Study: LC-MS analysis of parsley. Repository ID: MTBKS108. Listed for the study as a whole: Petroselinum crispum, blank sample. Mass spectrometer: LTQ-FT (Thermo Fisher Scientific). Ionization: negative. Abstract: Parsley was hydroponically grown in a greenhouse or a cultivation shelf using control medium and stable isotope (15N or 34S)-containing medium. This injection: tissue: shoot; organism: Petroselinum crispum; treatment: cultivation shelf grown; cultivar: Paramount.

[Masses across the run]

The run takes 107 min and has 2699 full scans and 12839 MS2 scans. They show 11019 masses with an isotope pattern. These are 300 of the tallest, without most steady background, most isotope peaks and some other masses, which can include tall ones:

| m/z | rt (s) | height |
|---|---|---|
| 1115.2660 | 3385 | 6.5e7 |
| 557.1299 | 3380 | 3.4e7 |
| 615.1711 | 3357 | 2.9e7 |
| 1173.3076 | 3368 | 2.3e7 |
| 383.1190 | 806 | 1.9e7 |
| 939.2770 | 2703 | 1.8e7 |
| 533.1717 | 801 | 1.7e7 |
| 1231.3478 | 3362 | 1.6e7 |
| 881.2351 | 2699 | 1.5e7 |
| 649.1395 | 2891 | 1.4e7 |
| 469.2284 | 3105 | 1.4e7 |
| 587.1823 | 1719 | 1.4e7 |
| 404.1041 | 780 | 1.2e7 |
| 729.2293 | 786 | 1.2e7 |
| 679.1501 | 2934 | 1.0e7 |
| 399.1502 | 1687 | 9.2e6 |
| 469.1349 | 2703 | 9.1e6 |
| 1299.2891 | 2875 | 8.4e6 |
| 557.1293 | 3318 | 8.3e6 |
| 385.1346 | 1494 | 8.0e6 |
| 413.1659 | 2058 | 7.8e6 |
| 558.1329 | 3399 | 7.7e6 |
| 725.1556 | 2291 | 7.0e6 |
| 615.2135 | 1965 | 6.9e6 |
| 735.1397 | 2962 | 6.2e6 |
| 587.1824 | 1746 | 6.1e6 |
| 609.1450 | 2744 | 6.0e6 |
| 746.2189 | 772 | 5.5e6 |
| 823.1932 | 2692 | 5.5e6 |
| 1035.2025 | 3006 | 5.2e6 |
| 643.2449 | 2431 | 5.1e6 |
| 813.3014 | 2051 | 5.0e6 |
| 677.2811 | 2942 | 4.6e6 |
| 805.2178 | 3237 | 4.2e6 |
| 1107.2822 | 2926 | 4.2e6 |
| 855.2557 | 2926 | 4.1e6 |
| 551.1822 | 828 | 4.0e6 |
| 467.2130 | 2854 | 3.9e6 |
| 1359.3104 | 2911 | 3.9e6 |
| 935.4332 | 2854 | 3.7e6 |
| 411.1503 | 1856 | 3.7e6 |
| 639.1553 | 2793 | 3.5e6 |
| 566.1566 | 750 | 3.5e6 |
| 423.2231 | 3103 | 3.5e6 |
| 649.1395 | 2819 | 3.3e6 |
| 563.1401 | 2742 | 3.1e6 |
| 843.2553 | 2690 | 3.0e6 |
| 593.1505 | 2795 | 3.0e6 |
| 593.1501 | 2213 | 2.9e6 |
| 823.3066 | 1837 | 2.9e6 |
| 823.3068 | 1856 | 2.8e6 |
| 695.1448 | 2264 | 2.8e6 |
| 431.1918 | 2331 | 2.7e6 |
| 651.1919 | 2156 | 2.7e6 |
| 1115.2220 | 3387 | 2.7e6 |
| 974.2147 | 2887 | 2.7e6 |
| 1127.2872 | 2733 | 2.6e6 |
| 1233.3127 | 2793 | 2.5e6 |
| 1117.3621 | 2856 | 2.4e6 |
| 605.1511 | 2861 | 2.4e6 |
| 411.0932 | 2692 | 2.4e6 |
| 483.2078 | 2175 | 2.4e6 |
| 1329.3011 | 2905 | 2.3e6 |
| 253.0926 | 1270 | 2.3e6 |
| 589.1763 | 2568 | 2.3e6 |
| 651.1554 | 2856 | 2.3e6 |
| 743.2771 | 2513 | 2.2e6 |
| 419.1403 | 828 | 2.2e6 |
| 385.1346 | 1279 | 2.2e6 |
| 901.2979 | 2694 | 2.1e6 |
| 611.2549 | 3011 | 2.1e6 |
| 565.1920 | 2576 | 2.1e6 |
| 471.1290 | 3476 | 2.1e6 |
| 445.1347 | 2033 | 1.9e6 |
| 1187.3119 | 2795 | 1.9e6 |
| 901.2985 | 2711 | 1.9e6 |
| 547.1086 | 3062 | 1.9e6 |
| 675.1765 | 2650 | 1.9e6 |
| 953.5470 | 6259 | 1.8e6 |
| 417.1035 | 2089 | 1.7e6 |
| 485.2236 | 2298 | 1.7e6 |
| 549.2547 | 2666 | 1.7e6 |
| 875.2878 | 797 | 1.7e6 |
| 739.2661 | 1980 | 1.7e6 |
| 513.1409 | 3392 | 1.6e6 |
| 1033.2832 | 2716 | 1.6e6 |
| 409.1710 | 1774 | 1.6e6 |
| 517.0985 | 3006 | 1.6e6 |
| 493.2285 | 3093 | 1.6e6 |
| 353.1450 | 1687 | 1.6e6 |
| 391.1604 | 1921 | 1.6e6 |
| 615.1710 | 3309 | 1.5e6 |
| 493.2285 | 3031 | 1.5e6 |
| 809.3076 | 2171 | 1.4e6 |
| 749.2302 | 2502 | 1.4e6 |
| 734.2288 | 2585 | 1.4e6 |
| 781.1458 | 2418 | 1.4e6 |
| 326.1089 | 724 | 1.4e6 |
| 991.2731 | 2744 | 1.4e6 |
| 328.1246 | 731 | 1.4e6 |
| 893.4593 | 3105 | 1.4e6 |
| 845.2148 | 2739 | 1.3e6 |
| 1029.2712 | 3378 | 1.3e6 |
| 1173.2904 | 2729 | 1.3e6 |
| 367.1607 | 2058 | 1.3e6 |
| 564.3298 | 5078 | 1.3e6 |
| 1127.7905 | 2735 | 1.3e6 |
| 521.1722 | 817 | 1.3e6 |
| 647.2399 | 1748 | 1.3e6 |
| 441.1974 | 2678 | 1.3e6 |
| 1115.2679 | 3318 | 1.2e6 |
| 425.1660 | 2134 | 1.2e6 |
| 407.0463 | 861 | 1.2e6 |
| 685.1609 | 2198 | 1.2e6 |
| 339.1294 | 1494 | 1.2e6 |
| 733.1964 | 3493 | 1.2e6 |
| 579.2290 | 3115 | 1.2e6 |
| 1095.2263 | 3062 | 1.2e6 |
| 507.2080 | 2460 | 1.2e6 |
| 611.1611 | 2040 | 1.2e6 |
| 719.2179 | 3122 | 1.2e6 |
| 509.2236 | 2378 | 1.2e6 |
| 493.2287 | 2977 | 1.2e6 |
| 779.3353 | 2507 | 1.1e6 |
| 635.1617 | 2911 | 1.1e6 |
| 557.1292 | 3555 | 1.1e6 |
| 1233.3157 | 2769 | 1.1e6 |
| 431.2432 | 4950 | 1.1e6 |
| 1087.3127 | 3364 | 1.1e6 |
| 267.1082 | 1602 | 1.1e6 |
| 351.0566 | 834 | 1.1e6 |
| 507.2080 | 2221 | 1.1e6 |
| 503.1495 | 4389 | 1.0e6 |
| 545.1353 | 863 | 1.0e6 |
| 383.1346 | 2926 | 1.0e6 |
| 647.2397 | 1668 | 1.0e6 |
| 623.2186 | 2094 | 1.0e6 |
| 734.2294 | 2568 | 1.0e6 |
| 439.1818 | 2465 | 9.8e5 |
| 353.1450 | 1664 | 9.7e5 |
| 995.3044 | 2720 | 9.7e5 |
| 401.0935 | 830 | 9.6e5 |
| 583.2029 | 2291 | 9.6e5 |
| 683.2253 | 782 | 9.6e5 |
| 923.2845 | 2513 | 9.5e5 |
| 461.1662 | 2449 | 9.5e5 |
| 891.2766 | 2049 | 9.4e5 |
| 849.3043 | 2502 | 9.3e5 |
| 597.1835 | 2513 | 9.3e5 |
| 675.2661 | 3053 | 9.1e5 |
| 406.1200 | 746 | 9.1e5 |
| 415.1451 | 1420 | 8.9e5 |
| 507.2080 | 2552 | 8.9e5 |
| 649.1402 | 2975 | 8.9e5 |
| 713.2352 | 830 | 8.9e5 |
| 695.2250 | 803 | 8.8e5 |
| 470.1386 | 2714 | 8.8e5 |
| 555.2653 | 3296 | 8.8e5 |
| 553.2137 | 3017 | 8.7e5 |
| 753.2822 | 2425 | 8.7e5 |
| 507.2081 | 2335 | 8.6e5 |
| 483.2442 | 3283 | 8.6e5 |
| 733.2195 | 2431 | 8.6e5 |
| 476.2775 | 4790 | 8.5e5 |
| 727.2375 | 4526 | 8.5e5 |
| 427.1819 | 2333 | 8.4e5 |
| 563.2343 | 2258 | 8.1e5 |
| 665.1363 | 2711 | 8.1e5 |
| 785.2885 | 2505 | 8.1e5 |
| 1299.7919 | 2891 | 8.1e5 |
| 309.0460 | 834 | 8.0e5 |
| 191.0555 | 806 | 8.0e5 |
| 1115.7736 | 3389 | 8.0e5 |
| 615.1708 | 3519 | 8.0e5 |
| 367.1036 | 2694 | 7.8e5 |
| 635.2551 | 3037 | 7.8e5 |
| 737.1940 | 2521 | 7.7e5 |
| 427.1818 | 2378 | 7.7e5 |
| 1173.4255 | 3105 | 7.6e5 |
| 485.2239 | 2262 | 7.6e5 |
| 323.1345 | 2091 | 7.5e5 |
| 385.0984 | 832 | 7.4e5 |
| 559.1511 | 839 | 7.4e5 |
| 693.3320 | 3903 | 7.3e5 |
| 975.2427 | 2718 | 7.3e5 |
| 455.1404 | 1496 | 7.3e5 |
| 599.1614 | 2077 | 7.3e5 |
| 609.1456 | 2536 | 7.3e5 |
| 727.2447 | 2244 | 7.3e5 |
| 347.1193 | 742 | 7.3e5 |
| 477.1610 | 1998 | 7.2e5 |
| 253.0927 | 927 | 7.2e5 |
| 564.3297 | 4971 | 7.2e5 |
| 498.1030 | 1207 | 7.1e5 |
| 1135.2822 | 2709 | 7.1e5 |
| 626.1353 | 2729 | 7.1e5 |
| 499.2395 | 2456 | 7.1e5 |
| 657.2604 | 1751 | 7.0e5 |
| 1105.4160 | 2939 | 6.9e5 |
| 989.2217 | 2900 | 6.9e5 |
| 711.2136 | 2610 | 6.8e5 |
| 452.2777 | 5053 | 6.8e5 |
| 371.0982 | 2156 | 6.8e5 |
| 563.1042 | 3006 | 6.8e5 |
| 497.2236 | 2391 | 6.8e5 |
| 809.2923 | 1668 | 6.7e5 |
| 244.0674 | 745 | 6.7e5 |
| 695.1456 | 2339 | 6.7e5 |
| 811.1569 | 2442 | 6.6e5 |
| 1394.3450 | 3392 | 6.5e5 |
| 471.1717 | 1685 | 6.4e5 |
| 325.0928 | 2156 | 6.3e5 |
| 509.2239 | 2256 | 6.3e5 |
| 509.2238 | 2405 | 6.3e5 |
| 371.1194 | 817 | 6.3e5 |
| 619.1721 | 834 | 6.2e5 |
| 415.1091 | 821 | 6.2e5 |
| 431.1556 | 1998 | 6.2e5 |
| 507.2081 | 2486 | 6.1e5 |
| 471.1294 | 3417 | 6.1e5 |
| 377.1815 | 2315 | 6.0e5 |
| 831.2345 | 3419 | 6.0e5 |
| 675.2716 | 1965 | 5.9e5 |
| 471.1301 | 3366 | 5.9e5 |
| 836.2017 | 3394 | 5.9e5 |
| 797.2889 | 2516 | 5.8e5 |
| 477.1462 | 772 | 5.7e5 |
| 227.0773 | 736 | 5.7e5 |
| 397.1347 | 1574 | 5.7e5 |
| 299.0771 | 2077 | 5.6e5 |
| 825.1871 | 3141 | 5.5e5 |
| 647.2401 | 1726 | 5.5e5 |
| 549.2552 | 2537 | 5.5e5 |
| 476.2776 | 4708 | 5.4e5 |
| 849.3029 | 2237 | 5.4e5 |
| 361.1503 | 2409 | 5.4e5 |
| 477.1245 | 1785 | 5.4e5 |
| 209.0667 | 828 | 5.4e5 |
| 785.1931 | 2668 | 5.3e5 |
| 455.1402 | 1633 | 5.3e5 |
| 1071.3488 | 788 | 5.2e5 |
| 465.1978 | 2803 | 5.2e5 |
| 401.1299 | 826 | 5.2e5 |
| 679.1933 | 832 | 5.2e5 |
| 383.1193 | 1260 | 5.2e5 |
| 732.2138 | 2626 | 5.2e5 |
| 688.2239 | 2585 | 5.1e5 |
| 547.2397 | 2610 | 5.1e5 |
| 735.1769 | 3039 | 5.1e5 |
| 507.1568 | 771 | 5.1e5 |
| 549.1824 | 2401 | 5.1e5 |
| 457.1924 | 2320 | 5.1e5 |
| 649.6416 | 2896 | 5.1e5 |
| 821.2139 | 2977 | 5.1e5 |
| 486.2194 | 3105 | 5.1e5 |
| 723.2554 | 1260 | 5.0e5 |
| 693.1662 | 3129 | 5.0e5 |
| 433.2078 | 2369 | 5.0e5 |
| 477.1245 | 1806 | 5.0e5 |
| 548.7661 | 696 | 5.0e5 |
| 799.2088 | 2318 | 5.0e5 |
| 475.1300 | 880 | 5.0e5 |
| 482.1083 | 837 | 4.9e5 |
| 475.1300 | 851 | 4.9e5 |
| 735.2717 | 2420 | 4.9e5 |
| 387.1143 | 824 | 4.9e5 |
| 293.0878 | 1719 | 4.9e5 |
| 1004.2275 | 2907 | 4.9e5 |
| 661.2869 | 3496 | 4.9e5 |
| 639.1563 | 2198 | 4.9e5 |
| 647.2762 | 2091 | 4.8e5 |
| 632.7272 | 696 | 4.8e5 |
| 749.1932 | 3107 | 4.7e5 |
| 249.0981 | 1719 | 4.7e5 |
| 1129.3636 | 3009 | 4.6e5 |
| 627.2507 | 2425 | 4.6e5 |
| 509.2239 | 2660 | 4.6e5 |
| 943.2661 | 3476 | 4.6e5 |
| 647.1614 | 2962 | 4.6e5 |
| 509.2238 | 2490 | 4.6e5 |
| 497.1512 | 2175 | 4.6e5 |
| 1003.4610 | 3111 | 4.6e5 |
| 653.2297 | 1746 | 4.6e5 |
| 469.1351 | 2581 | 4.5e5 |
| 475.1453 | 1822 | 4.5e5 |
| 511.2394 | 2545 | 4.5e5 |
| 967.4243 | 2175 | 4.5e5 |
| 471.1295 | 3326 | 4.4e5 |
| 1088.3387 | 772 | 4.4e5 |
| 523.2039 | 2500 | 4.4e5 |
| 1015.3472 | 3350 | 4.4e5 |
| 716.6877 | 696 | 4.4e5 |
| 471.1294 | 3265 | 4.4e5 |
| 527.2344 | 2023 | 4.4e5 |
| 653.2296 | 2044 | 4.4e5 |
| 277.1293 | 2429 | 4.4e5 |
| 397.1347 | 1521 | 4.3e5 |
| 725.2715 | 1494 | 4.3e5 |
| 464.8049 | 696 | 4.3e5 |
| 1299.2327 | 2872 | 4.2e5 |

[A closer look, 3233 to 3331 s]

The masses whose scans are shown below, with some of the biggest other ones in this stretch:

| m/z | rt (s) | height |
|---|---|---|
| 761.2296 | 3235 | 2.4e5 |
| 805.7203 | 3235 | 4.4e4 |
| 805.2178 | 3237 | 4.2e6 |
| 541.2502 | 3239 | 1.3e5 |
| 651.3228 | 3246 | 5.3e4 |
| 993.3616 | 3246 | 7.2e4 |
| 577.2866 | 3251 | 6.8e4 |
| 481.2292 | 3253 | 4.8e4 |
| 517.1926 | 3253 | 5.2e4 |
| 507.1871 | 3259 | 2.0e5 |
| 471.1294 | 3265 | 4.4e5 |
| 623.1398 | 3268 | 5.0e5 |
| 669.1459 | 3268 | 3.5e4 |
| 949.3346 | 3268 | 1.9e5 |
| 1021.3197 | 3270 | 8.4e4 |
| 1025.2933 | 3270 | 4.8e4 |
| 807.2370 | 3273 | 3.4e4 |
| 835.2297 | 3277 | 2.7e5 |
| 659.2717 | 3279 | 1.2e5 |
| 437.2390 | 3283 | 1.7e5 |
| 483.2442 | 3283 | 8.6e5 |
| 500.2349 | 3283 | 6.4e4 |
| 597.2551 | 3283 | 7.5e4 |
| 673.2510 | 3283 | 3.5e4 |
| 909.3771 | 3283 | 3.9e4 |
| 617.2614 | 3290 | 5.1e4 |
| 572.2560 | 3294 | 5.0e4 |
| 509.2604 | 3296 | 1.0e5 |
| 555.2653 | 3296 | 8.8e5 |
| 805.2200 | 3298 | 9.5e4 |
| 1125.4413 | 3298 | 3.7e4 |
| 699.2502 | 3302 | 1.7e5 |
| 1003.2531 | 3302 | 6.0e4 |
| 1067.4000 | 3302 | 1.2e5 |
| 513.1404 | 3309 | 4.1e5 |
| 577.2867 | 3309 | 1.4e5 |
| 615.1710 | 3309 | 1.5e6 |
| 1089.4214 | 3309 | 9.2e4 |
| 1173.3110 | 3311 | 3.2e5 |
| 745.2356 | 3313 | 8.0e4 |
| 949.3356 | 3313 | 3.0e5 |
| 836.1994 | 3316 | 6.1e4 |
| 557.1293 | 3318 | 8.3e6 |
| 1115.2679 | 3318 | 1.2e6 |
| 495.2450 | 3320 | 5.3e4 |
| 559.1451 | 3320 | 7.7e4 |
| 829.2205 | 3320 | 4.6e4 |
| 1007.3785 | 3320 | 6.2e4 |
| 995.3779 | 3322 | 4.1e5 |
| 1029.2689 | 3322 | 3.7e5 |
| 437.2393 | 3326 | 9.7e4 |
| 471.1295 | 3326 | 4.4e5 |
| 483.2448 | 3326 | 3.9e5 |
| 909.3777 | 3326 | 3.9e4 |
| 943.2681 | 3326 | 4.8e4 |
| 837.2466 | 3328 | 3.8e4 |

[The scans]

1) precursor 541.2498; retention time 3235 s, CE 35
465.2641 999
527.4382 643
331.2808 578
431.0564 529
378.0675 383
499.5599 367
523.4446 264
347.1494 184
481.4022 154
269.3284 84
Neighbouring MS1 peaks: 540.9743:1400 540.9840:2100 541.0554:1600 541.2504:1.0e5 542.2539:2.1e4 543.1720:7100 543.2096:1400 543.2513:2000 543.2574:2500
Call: Ion formula C23H41O14-; adduct and structure open. A better scan would help confirm this. Much of the strong signal is not assigned to this ion.

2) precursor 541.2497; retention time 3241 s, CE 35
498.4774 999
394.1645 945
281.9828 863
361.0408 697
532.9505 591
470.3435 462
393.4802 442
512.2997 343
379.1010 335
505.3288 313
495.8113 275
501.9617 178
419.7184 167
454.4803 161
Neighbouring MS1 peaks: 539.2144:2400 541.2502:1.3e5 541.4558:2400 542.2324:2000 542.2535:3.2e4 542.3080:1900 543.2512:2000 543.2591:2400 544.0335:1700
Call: Ion formula C23H41O14-; adduct and structure open. A better scan would help confirm this. Much of the strong signal is not assigned to this ion.

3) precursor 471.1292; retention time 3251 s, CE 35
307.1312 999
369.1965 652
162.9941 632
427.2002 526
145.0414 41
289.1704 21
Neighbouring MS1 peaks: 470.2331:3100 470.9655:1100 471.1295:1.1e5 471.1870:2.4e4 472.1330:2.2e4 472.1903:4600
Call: Ion formula C24H23O10-; adduct and structure open. A better scan would help confirm this. Much of the strong signal is not assigned to this ion.

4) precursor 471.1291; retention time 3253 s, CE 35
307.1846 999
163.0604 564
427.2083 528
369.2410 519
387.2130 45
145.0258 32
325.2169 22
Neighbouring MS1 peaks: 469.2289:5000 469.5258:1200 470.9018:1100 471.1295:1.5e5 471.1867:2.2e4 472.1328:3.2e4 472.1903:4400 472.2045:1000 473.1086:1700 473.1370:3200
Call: Ion formula C24H23O10-; adduct and structure open. A better scan would help confirm this. Much of the strong signal is not assigned to this ion.

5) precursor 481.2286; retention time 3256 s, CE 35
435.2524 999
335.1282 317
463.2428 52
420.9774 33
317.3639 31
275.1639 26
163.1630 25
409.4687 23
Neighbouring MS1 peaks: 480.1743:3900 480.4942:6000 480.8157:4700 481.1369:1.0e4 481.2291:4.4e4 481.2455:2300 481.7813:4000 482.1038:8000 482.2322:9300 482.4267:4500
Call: Best ion formula, uncertain: C21H37O12-. A better scan would help confirm this. Much of the strong signal is not assigned to this ion.

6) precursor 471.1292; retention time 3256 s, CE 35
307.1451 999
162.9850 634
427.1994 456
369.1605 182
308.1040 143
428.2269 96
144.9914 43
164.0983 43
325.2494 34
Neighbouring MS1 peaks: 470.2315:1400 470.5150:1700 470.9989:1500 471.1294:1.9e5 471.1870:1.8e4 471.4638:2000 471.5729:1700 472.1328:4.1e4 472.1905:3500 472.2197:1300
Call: Ion formula C24H23O10-; adduct and structure open. A better scan would help confirm this. Much of the strong signal is not assigned to this ion.

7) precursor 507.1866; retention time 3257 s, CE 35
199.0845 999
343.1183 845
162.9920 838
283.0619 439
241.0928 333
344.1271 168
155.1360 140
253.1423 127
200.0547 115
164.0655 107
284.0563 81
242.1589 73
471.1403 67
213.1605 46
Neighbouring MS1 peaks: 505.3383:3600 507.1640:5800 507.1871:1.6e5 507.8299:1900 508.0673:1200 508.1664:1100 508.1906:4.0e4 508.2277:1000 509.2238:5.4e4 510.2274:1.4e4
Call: Ion formula C25H31O11-; adduct and structure open. A better scan would help confirm this. Much of the strong signal is not assigned to this ion.

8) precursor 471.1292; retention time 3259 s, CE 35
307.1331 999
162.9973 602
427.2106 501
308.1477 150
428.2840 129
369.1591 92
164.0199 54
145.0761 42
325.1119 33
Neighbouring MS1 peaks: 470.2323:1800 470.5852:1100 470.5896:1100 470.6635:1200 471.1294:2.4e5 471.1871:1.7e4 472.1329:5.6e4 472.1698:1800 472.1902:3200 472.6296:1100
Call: Ion formula C24H23O10-; adduct and structure open. A better scan would help confirm this. Much of the strong signal is not assigned to this ion.

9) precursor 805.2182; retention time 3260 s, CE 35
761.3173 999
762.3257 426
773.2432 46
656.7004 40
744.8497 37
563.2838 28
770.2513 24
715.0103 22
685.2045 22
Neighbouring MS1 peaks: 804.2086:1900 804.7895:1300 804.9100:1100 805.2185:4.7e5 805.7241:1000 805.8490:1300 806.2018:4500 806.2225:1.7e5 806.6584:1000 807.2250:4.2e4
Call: Best ion formula, uncertain: C37H41O20-. A better scan would help confirm this. Much of the strong signal is not assigned to this ion.

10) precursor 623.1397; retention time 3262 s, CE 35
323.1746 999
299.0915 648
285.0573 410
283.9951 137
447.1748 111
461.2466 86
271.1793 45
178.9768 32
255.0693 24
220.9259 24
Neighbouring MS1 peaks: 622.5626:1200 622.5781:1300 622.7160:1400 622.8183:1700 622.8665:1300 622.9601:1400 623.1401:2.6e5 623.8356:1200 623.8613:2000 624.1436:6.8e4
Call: Ion formula C31H27O14-; adduct and structure open. A better scan would help confirm this.

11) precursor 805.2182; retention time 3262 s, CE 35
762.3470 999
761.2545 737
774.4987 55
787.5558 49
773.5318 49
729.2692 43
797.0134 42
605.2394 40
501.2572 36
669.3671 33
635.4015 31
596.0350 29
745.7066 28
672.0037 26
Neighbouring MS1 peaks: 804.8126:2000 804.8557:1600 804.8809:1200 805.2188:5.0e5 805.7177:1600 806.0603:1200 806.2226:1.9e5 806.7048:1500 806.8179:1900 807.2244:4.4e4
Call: Best ion formula, uncertain: C37H41O20-. A better scan would help confirm this. Much of the strong signal is not assigned to this ion.

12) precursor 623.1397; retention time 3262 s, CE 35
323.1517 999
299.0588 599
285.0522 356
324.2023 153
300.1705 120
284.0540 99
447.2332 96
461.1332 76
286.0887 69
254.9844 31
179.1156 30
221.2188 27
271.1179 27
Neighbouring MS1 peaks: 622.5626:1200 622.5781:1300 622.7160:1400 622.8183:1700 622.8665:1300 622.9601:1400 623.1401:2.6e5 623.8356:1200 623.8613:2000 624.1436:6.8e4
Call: Ion formula C31H27O14-; adduct and structure open. A better scan would help confirm this.

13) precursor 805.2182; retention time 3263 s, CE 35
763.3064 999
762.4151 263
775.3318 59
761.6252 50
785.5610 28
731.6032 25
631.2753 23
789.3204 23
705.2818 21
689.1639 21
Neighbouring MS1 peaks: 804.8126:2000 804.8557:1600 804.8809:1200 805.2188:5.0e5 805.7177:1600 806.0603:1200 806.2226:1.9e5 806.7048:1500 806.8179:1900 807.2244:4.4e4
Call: Best ion formula, uncertain: C37H41O20-. A better scan would help confirm this. Much of the strong signal is not assigned to this ion.

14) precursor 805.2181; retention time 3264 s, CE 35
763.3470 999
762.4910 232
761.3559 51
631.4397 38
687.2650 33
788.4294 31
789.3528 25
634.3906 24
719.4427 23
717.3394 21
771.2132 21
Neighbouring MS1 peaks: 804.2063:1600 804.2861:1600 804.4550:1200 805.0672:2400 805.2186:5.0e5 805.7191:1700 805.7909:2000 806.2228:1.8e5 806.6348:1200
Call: Best ion formula, uncertain: C37H41O20-. A better scan would help confirm this. Much of the strong signal is not assigned to this ion.

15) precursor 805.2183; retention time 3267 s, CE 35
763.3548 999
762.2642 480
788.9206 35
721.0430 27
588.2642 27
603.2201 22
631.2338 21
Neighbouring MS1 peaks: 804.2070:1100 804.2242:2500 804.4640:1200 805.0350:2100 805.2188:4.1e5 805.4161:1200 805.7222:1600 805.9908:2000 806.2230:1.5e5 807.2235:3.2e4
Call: Best ion formula, uncertain: C37H41O20-. A better scan would help confirm this. Much of the strong signal is not assigned to this ion.

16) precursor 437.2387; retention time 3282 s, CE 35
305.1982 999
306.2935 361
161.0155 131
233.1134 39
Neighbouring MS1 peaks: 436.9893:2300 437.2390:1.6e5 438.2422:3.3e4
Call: Best ion formula, uncertain: C20H37O10-. A better scan would help confirm this.
Fragment ions: 305.1982 C15H29O6- loss of C5H8O4

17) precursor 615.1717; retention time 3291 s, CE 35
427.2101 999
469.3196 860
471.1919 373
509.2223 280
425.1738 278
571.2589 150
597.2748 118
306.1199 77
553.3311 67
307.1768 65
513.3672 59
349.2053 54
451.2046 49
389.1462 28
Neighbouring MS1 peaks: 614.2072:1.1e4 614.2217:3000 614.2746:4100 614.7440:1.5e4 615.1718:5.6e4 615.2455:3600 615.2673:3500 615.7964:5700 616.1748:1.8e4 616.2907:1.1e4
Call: Ion formula C30H31O14-; adduct and structure open. A better scan would help confirm this. Much of the strong signal is not assigned to this ion.

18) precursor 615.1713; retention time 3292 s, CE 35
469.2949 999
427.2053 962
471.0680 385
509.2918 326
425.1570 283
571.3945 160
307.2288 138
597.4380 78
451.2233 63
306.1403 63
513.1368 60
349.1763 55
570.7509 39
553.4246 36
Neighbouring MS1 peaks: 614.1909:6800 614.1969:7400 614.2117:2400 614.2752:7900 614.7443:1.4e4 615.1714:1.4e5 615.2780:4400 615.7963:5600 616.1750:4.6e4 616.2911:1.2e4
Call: Ion formula C30H31O14-; adduct and structure open. A better scan would help confirm this. Much of the strong signal is not assigned to this ion.

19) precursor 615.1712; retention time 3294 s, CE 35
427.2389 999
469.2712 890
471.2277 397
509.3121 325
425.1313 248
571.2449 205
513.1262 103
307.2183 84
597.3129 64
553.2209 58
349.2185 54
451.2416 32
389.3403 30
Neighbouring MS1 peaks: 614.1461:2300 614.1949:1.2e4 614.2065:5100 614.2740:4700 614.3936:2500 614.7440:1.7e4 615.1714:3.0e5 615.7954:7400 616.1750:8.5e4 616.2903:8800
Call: Ion formula C30H31O14-; adduct and structure open. A better scan would help confirm this. Much of the strong signal is not assigned to this ion.

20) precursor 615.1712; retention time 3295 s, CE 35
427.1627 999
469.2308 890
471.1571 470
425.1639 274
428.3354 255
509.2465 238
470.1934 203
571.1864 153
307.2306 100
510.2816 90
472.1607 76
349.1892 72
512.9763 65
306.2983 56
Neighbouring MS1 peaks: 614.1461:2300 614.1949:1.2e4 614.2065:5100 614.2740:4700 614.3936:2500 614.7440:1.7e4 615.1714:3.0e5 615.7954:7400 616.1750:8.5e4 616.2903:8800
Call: Ion formula C30H31O14-; adduct and structure open. A better scan would help confirm this. Much of the strong signal is not assigned to this ion.

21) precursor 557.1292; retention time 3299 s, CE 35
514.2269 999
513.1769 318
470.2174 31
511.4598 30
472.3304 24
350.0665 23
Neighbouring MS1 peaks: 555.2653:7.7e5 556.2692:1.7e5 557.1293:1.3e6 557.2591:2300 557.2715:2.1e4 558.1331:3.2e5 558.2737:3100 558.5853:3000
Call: Best ion formula, uncertain: C27H25O13-. A better scan would help confirm this. Much of the strong signal is not assigned to this ion.

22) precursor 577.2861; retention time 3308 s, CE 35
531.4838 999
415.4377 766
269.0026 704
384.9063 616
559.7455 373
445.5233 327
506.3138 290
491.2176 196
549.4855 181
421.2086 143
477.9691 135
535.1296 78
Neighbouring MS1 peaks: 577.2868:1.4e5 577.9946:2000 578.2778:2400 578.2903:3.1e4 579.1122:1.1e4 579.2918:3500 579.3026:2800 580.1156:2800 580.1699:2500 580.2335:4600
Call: Best ion formula, uncertain: C27H45O13-. A better scan would help confirm this. Much of the strong signal is not assigned to this ion.

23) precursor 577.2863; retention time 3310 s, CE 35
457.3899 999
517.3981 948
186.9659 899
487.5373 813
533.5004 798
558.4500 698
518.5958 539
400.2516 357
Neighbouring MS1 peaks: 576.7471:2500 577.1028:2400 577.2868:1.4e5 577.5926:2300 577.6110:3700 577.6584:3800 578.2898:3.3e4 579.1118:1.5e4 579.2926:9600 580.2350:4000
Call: Best ion formula, uncertain: C27H45O13-. A better scan would help confirm this. Much of the strong signal is not assigned to this ion.

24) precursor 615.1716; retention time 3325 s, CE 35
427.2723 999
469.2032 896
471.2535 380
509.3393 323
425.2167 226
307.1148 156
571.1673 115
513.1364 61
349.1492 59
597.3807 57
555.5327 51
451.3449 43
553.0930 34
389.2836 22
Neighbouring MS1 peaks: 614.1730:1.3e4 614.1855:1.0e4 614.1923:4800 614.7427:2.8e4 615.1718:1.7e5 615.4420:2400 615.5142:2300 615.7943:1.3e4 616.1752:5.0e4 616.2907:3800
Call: Ion formula C30H31O14-; adduct and structure open. A better scan would help confirm this. Much of the strong signal is not assigned to this ion.

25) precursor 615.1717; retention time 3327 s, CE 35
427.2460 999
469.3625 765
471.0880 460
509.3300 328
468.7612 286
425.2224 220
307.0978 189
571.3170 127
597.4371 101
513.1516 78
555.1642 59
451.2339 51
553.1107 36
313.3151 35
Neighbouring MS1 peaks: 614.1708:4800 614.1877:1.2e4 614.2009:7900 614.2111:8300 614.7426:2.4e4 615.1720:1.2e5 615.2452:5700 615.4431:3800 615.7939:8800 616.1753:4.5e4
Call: Ion formula C30H31O14-; adduct and structure open. A better scan would help confirm this. Much of the strong signal is not assigned to this ion.

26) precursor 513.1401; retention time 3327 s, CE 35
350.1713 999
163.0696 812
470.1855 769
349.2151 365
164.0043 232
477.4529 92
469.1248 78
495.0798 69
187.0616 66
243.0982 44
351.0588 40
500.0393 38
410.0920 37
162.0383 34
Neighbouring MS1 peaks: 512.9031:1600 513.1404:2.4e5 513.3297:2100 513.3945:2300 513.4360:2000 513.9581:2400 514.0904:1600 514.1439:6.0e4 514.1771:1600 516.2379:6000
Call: Ion formula C26H25O11-; adduct and structure open. A better scan would help confirm this. Much of the strong signal is not assigned to this ion.

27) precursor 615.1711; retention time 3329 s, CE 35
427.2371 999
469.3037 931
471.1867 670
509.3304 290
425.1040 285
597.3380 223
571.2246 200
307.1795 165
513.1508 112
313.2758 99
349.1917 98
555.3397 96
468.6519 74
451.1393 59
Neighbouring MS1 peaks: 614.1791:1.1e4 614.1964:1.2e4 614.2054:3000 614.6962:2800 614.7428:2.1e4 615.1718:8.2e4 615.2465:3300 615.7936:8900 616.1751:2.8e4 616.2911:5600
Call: Ion formula C30H31O14-; adduct and structure open. A better scan would help confirm this. Much of the strong signal is not assigned to this ion.

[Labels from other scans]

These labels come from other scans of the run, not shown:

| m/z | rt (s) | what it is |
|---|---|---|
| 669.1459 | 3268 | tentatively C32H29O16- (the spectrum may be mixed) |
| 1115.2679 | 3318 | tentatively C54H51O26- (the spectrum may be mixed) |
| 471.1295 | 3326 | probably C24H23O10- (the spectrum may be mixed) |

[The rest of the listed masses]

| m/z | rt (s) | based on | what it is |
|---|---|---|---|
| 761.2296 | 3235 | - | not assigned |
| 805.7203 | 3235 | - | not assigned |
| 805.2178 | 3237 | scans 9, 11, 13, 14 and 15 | tentatively C37H41O20- (the spectrum may be mixed) |
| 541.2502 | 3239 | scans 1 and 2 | probably C23H41O14- (the spectrum may be mixed) |
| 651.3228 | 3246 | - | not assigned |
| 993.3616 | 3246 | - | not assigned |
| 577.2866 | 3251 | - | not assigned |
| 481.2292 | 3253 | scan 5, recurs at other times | tentatively C21H37O12- (the spectrum may be mixed) (perhaps background, or a peak's tail) |
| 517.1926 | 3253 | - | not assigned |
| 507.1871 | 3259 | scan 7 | probably C25H31O11- (the spectrum may be mixed) |
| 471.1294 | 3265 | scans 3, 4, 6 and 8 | probably C24H23O10- (the spectrum may be mixed) |
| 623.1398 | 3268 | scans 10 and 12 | probably C31H27O14- |
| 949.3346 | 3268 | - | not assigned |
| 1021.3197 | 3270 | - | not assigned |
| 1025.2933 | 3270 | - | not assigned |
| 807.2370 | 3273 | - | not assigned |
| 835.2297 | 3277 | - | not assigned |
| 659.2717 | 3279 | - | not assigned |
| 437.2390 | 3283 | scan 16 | tentatively C20H37O10-, which with 483.2442 and 500.2349 fits [M-H]- of C20H38O10 |
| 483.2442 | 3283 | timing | probably [M+HCOO]- of the molecule that gives 437.2390 (tentatively C20H38O10) |
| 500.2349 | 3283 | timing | probably [M+NO3]- of the molecule that gives 437.2390 (tentatively C20H38O10) |
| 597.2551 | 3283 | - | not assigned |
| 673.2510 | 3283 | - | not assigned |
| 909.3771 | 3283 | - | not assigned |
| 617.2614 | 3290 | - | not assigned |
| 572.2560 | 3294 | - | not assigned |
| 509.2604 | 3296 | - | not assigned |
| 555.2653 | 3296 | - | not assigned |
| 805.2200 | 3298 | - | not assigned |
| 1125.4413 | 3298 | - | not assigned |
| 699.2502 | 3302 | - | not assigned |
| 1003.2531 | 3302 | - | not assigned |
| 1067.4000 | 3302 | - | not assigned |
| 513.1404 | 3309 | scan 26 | probably C26H25O11- (the spectrum may be mixed) |
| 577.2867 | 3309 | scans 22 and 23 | tentatively C27H45O13- (the spectrum may be mixed) |
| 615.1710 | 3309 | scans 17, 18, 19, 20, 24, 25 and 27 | probably C30H31O14- (the spectrum may be mixed) |
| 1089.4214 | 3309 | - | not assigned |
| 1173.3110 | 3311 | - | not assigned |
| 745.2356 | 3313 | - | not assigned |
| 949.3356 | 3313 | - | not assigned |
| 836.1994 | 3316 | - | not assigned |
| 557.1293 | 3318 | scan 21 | tentatively C27H25O13- (the spectrum may be mixed) |
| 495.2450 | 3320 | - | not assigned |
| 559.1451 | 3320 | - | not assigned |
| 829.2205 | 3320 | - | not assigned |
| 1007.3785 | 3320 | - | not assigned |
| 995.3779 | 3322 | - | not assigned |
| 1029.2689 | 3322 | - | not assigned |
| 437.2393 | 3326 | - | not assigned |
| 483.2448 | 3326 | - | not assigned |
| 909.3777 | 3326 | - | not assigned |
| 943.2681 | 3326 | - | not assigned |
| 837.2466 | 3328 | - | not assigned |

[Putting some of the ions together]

- At 3283 s, 3 masses probably come from one molecule, C20H38O10: 437.2390 [M-H]-, 483.2442 [M+HCOO]- and 500.2349 [M+NO3]-.